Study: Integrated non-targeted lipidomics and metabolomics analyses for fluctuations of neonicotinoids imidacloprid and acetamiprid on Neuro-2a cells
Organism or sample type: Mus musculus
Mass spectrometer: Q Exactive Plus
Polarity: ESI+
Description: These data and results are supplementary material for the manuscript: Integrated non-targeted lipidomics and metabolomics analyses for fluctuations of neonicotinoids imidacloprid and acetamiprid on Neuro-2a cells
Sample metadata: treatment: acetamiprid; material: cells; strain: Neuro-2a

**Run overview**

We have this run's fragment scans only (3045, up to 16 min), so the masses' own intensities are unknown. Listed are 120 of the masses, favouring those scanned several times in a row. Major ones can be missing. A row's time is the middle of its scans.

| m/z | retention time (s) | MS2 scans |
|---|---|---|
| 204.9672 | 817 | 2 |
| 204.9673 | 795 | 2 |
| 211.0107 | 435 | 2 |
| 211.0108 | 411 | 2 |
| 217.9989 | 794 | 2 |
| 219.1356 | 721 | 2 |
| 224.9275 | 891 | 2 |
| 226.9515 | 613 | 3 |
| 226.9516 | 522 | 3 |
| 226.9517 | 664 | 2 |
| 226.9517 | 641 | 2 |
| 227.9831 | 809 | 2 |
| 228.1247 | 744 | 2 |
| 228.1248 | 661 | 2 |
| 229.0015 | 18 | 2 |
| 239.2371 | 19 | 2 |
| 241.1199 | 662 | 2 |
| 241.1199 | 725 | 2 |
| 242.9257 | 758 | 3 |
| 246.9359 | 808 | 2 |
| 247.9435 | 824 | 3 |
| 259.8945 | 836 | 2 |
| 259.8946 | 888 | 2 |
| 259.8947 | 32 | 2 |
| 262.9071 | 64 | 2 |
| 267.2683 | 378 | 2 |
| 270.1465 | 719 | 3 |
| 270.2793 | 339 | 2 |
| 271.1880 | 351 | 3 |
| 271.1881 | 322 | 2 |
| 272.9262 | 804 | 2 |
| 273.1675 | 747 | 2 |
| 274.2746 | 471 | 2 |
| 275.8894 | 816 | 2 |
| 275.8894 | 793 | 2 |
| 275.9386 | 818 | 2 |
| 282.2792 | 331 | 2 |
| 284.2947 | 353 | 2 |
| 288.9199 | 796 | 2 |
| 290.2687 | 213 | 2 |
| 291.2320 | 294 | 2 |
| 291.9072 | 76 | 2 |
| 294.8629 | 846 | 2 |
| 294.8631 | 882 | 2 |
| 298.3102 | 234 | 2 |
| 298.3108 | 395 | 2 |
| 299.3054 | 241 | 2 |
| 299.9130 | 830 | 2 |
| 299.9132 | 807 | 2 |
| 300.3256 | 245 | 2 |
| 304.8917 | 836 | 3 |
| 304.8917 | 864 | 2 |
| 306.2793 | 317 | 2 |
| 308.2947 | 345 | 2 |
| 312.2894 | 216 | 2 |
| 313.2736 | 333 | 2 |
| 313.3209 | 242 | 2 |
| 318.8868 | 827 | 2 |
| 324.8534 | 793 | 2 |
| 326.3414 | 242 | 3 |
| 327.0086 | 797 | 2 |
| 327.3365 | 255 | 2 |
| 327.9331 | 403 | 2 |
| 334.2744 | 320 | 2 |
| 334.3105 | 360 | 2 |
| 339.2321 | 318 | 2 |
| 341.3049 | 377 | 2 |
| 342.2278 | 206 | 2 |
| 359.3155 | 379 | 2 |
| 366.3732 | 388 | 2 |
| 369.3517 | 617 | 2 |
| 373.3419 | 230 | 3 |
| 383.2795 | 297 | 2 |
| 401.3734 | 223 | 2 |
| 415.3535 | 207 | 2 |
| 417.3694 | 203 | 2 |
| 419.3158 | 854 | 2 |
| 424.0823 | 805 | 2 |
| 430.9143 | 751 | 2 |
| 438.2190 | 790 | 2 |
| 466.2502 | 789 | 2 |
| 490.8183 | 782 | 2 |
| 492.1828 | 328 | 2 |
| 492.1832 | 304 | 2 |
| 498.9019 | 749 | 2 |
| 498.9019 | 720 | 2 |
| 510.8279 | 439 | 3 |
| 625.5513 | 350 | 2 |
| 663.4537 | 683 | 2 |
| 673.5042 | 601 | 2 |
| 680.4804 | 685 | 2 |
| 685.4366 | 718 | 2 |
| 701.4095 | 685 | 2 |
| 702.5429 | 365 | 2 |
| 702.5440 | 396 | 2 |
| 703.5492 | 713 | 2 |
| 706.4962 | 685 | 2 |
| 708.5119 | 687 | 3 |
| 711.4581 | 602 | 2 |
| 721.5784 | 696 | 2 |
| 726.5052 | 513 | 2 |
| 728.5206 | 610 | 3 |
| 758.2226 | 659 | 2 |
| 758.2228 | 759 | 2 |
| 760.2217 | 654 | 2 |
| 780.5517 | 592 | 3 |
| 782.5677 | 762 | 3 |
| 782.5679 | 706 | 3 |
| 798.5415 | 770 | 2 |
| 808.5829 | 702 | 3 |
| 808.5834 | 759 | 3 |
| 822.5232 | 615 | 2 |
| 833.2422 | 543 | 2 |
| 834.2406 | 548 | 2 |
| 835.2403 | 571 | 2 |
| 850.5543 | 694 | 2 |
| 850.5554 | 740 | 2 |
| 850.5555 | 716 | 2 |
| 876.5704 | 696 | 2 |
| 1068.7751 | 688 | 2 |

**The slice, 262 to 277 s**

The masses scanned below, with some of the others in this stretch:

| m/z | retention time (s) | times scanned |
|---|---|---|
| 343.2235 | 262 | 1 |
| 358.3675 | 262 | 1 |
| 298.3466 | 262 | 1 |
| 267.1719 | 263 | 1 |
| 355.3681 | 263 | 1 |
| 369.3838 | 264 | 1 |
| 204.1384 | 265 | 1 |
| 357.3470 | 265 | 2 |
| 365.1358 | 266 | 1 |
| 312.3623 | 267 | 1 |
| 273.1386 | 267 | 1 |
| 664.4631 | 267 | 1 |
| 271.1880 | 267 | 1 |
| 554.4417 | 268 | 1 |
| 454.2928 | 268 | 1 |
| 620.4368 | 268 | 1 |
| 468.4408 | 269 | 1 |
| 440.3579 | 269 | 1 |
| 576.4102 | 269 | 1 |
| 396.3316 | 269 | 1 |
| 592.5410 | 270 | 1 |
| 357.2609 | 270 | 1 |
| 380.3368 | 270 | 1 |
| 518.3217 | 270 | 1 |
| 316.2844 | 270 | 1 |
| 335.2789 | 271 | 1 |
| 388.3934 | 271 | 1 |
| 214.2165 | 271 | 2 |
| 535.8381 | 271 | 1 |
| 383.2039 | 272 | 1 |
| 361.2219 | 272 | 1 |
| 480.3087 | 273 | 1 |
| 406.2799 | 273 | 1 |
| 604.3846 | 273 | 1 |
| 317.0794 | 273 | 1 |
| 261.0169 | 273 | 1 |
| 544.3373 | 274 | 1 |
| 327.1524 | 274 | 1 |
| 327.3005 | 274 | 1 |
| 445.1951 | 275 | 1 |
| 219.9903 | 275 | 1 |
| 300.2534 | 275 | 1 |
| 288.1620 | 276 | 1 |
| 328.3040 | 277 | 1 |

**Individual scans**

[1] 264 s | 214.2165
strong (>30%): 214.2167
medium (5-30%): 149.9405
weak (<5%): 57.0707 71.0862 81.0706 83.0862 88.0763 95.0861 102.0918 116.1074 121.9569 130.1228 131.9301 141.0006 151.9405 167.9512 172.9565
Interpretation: Ion C13H28NO+, likely [M+H]+ of C13H27NO; structure open.

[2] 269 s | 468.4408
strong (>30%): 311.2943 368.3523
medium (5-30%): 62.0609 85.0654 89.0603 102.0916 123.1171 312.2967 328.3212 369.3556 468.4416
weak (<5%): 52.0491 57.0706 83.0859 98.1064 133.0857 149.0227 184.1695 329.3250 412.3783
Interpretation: Likely CCCCCCCCCCCCCCCCCC(=O)OCCN1C(C)(C)CC(O)CC1(C)C or a close isomer (C29H57NO3, [M+H]+). Estimated probability 0.71.
Peak formulas, by exact mass: 468.4416: C29H58NO3+ precursor | 368.3523: C23H46NO2+ | 328.3212: C20H42NO2+ | 311.2943: C20H39O2+ | 123.1171: C9H15+ | 102.0916: C5H12NO+ | 85.0654: C5H9O+ | 62.0609: C2H8NO+

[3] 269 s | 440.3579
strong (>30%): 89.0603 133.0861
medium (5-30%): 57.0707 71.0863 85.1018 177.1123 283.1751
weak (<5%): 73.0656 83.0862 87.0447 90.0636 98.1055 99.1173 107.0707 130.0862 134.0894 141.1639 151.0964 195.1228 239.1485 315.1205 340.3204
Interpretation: [M+NH4]+ of C22H46O7; a weak lead is CCCCCCCCCCOCCOCCOCCOCCOCCOCCO or something close to it. Estimated probability 0.63. Likely class: Organooxygen compounds.
Peak formulas, by exact mass: 283.1751: C12H27O7+ | 177.1123: C8H17O4+ | 133.0861: C6H13O3+ | 107.0707: C4H11O3+ | 89.0603: C4H9O2+ | 85.1018: C6H13+ | 71.0863: C5H11+ | 57.0707: C4H9+

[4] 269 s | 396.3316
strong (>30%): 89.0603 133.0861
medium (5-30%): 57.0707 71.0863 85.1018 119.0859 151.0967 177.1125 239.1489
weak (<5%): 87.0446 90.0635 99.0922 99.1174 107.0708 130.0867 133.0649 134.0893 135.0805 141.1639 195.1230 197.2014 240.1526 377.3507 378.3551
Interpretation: [M+NH4]+ of C20H42O6; a weak lead is 2-[2-[2-[2-(2-decoxyethoxy)ethoxy]ethoxy]ethoxy]ethanol, CCCCCCCCCCOCCOCCOCCOCCOCCO or something close to it. Estimated probability 0.51.
Peak formulas, by exact mass: 239.1489: C10H23O6+ | 195.1230: C8H19O5+ | 177.1125: C8H17O4+ | 151.0967: C6H15O4+ | 133.0861: C6H13O3+ | 119.0859: C9H11+ | 107.0708: C4H11O3+ | 89.0603: C4H9O2+ | 85.1018: C6H13+ | 71.0863: C5H11+ | 57.0707: C4H9+

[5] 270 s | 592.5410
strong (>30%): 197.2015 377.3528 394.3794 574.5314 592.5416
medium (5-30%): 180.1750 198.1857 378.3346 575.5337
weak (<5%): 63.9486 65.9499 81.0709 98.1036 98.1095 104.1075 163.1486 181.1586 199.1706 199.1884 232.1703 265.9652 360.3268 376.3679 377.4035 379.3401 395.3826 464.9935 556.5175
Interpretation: [M+H]+ of C36H69N3O3; best candidate, uncertain: 1,14,27-triazacyclononatriacontane-2,15,28-trione, O=C1CCCCCCCCCCCNC(=O)CCCCCCCCCCCNC(=O)CCCCCCCCCCCN1. Estimated probability 0.53.
Peak formulas, by exact mass: 592.5416: C36H70N3O3+ precursor | 574.5314: C36H68N3O2+ | 394.3794: C24H48N3O+ | 377.3528: C24H45N2O+ | 198.1857: C12H24NO+ | 197.2015: C12H25N2+ | 180.1750: C12H22N+ | 163.1486: C12H19+ | 104.1075: C5H14NO+
Possible structures for C36H69N3O3 [M+H]+ (probability): 1,14,27-triazacyclononatriacontane-2,15,28-trione, O=C1CCCCCCCCCCCNC(=O)CCCCCCCCCCCNC(=O)CCCCCCCCCCCN1 0.53 | other 0.47

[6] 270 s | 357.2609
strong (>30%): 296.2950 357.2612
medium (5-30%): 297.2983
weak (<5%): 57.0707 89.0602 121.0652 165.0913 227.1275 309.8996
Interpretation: The ion is C18H38NaO5+. This ion alone may not settle the call.

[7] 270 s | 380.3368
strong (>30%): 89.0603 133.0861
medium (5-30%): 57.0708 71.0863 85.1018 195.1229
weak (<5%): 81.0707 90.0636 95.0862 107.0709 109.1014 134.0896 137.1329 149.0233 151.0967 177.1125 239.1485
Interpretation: Likely 3,6,9,12-Tetraoxatetracosan-1-ol, CCCCCCCCCCCCOCCOCCOCCOCCO or a close isomer (C20H42O5, [M+NH4]+). Estimated probability 0.80. Likely class: Organooxygen compounds.
Peak formulas, by exact mass: 195.1229: C8H19O5+ | 107.0709: C4H11O3+ | 95.0862: C7H11+ | 85.1018: C6H13+ | 71.0863: C5H11+ | 57.0708: C4H9+

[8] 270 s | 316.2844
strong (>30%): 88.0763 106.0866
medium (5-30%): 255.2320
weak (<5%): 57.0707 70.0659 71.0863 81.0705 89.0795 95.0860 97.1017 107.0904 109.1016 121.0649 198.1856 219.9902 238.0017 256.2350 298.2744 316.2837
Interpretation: Likely N,N-bis(2-hydroxyethyl)tetradecanamide, CCCCCCCCCCCCCC(=O)N(CCO)CCO or a close isomer (C18H37NO3, [M+H]+). Estimated probability 0.73. Likely class: Fatty Acyls.
Peak formulas, by exact mass: 316.2837: C18H38NO3+ precursor | 255.2320: C16H31O2+ | 106.0866: C4H12NO2+ | 88.0763: C4H10NO+

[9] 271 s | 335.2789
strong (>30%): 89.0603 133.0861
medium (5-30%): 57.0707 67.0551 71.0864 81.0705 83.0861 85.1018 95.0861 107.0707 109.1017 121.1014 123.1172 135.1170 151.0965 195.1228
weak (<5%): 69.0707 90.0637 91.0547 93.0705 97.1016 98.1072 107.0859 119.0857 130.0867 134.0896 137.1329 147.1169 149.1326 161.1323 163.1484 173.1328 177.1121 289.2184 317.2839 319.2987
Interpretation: [M+H]+ of C18H38O5; a weak lead is 2-[2-[2-(2-decoxyethoxy)ethoxy]ethoxy]ethanol, CCCCCCCCCCOCCOCCOCCOCCO or something close to it. Estimated probability 0.66. Likely class: Organooxygen compounds.
Peak formulas, by exact mass: 195.1228: C8H19O5+ | 151.0965: C6H15O4+ | 135.1170: C10H15+ | 123.1172: C9H15+ | 121.1014: C9H13+ | 109.1017: C8H13+ | 107.0707: C4H11O3+ | 97.1016: C7H13+ | 95.0861: C7H11+ | 85.1018: C6H13+ | 83.0861: C6H11+ | 81.0705: C6H9+ | 71.0864: C5H11+ | 67.0551: C5H7+ | 57.0707: C4H9+

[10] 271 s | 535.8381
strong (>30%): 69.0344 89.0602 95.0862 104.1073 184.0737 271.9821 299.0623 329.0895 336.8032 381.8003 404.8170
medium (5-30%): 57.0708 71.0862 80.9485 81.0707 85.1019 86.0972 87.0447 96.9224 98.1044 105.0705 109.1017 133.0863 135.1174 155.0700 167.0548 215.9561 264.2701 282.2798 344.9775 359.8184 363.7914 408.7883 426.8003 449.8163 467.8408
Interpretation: Small ions: 135.1174 C10H15+, 133.0863 C6H13O3+, 109.1017 C8H13+, 105.0705 C8H9+, 104.1073 C5H14NO+, 95.0862 C7H11+, 89.0602 C4H9O2+, 87.0447 C4H7O2+, 86.0972 C5H12N+, 85.1019 C6H13+, 81.0707 C6H9+, 71.0862 C5H11+, 69.0344 C4H5O+.

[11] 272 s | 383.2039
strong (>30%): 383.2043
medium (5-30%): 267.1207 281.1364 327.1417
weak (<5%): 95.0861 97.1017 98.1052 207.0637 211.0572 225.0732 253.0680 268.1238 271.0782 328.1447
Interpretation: [M+Na]+ of C18H32O7, probably Tributyl citrate, CCCCOC(=O)CC(O)(CC(=O)OCCCC)C(=O)OCCCC. Estimated probability 0.88.
Peak formulas, by exact mass: 383.2043: C18H32NaO7+ precursor | 327.1417: C14H24NaO7+ | 281.1364: C13H22NaO5+ | 267.1207: C12H20NaO5+ | 207.0637: C9H12NaO4+ | 97.1017: C7H13+
Possible structures for C18H32O7 [M+Na]+ (probability): Tributyl citrate, CCCCOC(=O)CC(O)(CC(=O)OCCCC)C(=O)OCCCC 0.88 | tris(2-methylpropyl) 2-hydroxypropane-1,2,3-tricarboxylate, CC(C)COC(=O)CC(O)(CC(=O)OCC(C)C)C(=O)OCC(C)C 0.06 | other 0.06

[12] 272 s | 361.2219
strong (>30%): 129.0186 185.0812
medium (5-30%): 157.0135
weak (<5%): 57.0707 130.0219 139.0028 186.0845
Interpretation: Appears at about the same time as scan 11, and together they fit one molecule, C18H32O7, as [M+Na]+ there and [M+H]+ here. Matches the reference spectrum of Tributyl citrate. Formula C18H32O7, ion [M+H]+, structure CCCCOC(=O)CC(O)(CC(=O)OCCCC)C(=O)OCCCC.
Peak formulas, by exact mass: 185.0812: C9H13O4+ | 157.0135: C6H5O5+ | 129.0186: C5H5O4+ | 57.0707: C4H9+ (piece *CCCC)

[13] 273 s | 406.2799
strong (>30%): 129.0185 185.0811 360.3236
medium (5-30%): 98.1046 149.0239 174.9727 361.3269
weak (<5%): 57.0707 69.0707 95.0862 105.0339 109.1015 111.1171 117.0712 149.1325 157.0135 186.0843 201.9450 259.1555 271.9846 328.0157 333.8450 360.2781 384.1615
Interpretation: The ion is C20H40NO7+. A better scan would help confirm this.

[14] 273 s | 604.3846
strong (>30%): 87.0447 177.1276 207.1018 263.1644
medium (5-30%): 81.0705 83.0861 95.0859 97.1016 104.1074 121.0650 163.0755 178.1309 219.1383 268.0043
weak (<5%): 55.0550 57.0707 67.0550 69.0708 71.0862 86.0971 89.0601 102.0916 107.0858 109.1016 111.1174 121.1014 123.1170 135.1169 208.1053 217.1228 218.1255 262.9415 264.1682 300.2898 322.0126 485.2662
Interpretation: [M+NH4]+ of C34H50O8, probably Cc1cc(CCC(=O)OCCOCCOCCOC(=O)CCc2cc(C)c(O)c(C(C)(C)C)c2)cc(C(C)(C)C)c1O. Estimated probability 0.82. Likely class: Benzene and substituted derivatives.
Peak formulas, by exact mass: 263.1644: C16H23O3+ (piece *CCOC(=O)CCc1cc(C)c(O)c(C(C)(C)C)c1) | 219.1383: C14H19O2+ (piece *C(=O)CCc1cc(C)c(O)c(C(C)(C)C)c1) | 217.1228: C14H17O2+ | 207.1018: C12H15O3+ | 177.1276: C12H17O+ (piece *Cc1cc(C)c(O)c(C(C)(C)C)c1) | 163.0755: C10H11O2+ | 121.0650: C8H9O+ | 109.1016: C8H13+ | 97.1016: C7H13+ | 95.0859: C7H11+ | 87.0447: C4H7O2+ | 83.0861: C6H11+ | 81.0705: C6H9+ | 69.0708: C5H9+
Possible structures for C34H50O8 [M+NH4]+ (probability): Cc1cc(CCC(=O)OCCOCCOCCOC(=O)CCc2cc(C)c(O)c(C(C)(C)C)c2)cc(C(C)(C)C)c1O 0.82 | other 0.18

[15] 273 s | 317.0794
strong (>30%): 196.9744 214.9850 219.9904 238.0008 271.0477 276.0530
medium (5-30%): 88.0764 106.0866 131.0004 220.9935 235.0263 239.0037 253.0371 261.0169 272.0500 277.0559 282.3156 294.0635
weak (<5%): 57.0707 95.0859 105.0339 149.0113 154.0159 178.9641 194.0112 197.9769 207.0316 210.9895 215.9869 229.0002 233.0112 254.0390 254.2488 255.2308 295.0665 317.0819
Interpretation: Neutral losses: C4H8 to 261.0169. Small ions: 106.0866 C4H12NO2+, 88.0764 C4H10NO+.

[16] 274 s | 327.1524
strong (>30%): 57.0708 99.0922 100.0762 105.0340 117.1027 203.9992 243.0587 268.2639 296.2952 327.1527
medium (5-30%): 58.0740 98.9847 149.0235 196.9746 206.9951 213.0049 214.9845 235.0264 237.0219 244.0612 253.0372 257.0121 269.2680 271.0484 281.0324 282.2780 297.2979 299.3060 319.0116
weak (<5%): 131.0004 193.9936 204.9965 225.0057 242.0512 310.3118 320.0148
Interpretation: Small ions: 117.1027 C5H13N2O+, 100.0762 C5H10NO+, 99.0922 C5H11N2+.

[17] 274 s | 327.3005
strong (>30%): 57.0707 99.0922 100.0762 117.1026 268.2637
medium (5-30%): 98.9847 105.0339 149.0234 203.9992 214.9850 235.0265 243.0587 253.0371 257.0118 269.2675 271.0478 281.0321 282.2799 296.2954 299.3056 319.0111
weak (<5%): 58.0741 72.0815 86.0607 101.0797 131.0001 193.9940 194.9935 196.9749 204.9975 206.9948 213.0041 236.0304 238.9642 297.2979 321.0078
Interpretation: Ion C19H39N2O2+, likely [M+H]+ of C19H38N2O2; structure open. Estimated probability 0.89.
Peak formulas, by exact mass: 299.3056: C18H39N2O+ | 282.2799: C18H36NO+ | 268.2637: C17H34NO+ | 117.1026: C5H13N2O+ | 105.0339: C7H5O+ | 100.0762: C5H10NO+ | 99.0922: C5H11N2+ | 57.0707: C4H9+

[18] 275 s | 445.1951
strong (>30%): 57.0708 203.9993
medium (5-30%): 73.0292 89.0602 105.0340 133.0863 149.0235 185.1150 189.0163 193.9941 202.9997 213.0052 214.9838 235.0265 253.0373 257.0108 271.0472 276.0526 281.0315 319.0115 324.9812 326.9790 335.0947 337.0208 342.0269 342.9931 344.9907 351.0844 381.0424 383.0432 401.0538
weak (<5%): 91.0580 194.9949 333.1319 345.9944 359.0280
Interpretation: Small ions: 133.0863 C6H13O3+, 89.0602 C4H9O2+, 73.0292 C3H5O2+.

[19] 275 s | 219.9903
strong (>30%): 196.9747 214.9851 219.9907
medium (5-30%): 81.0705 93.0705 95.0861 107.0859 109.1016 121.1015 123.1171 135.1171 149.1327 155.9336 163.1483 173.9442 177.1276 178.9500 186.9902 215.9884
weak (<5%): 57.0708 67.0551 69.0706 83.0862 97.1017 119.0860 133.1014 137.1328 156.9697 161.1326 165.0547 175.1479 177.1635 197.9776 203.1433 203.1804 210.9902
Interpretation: Unassigned.

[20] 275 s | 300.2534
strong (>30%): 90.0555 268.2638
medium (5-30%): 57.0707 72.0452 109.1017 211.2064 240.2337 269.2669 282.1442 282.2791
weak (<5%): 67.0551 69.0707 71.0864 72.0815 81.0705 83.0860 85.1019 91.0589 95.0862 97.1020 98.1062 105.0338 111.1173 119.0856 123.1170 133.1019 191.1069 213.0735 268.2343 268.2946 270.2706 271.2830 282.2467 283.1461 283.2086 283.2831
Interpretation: Ion C17H34NO3+, likely [M+H]+ of C17H33NO3; structure open.

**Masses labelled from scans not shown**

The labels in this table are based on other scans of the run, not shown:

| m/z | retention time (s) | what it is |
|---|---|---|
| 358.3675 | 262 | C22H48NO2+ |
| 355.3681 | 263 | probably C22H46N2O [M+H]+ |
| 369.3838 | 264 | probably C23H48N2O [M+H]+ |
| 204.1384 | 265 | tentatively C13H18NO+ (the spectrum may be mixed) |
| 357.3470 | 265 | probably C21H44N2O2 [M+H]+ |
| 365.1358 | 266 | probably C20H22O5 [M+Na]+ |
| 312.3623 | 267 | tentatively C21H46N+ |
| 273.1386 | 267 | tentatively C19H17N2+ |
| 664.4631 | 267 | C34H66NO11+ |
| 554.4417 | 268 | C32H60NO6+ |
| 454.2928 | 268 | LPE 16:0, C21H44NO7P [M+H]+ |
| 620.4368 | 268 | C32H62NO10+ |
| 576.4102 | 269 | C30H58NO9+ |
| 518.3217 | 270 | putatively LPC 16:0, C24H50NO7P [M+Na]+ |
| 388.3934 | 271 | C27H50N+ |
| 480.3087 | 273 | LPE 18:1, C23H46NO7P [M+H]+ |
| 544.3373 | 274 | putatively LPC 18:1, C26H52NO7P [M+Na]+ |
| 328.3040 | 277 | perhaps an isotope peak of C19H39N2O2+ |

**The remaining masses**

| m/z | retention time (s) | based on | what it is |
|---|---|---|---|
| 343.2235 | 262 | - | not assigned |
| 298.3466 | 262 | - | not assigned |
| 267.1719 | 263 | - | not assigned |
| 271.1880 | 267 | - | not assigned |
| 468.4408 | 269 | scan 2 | likely CCCCCCCCCCCCCCCCCC(=O)OCCN1C(C)(C)CC(O)CC1(C)C or an isomer, C29H57NO3 [M+H]+, usually a lab contaminant |
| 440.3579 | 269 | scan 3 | tentatively CCCCCCCCCCOCCOCCOCCOCCOCCOCCO or an isomer, C22H46O7 [M+NH4]+, usually a lab contaminant |
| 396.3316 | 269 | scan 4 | tentatively 2-[2-[2-[2-(2-decoxyethoxy)ethoxy]ethoxy]ethoxy]ethanol or an isomer, C20H42O6 [M+NH4]+, usually a lab contaminant |
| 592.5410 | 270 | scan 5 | tentatively 1,14,27-triazacyclononatriacontane-2,15,28-trione, C36H69N3O3 [M+H]+, usually a lab contaminant |
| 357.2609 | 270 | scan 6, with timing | probably [M+Na]+ of the molecule that gives 335.2789 (C18H38O5), usually a lab contaminant |
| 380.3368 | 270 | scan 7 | likely 3,6,9,12-Tetraoxatetracosan-1-ol or an isomer, C20H42O5 [M+NH4]+, usually a lab contaminant |
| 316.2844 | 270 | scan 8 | likely N,N-bis(2-hydroxyethyl)tetradecanamide or an isomer, C18H37NO3 [M+H]+, usually a lab contaminant |
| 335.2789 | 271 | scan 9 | tentatively 2-[2-[2-(2-decoxyethoxy)ethoxy]ethoxy]ethanol or an isomer, C18H38O5 [M+H]+, usually a lab contaminant |
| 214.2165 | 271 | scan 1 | probably C13H27NO [M+H]+ |
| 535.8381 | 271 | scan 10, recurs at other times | not assigned (perhaps background, or a peak's tail) |
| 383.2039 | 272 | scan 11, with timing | probably [M+Na]+ of the molecule that gives 361.2219 (putatively Tributyl citrate), usually a lab contaminant |
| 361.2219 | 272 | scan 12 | putatively Tributyl citrate, C18H32O7 [M+H]+, usually a lab contaminant |
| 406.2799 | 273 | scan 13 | probably C20H40NO7+ |
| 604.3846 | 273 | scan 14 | likely Cc1cc(CCC(=O)OCCOCCOCCOC(=O)CCc2cc(C)c(O)c(C(C)(C)C)c2)cc(C(C)(C)C)c1O, C34H50O8 [M+NH4]+, usually a lab contaminant |
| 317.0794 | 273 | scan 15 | not assigned |
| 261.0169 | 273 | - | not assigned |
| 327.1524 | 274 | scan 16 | not assigned |
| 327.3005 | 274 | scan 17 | probably C19H38N2O2 [M+H]+ |
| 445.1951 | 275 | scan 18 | not assigned |
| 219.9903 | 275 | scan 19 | not assigned |
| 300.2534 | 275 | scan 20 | probably C17H33NO3 [M+H]+ |
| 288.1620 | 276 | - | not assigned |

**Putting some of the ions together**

- At 271 s, 2 masses probably come from one molecule, tentatively 2-[2-[2-(2-decoxyethoxy)ethoxy]ethoxy]ethanol or an isomer (C18H38O5), usually a lab contaminant: 335.2789 [M+H]+ and 357.2609 [M+Na]+.
- At 272 s, 2 masses probably come from one molecule, putatively Tributyl citrate (C18H32O7), usually a lab contaminant: 361.2219 [M+H]+ and 383.2039 [M+Na]+.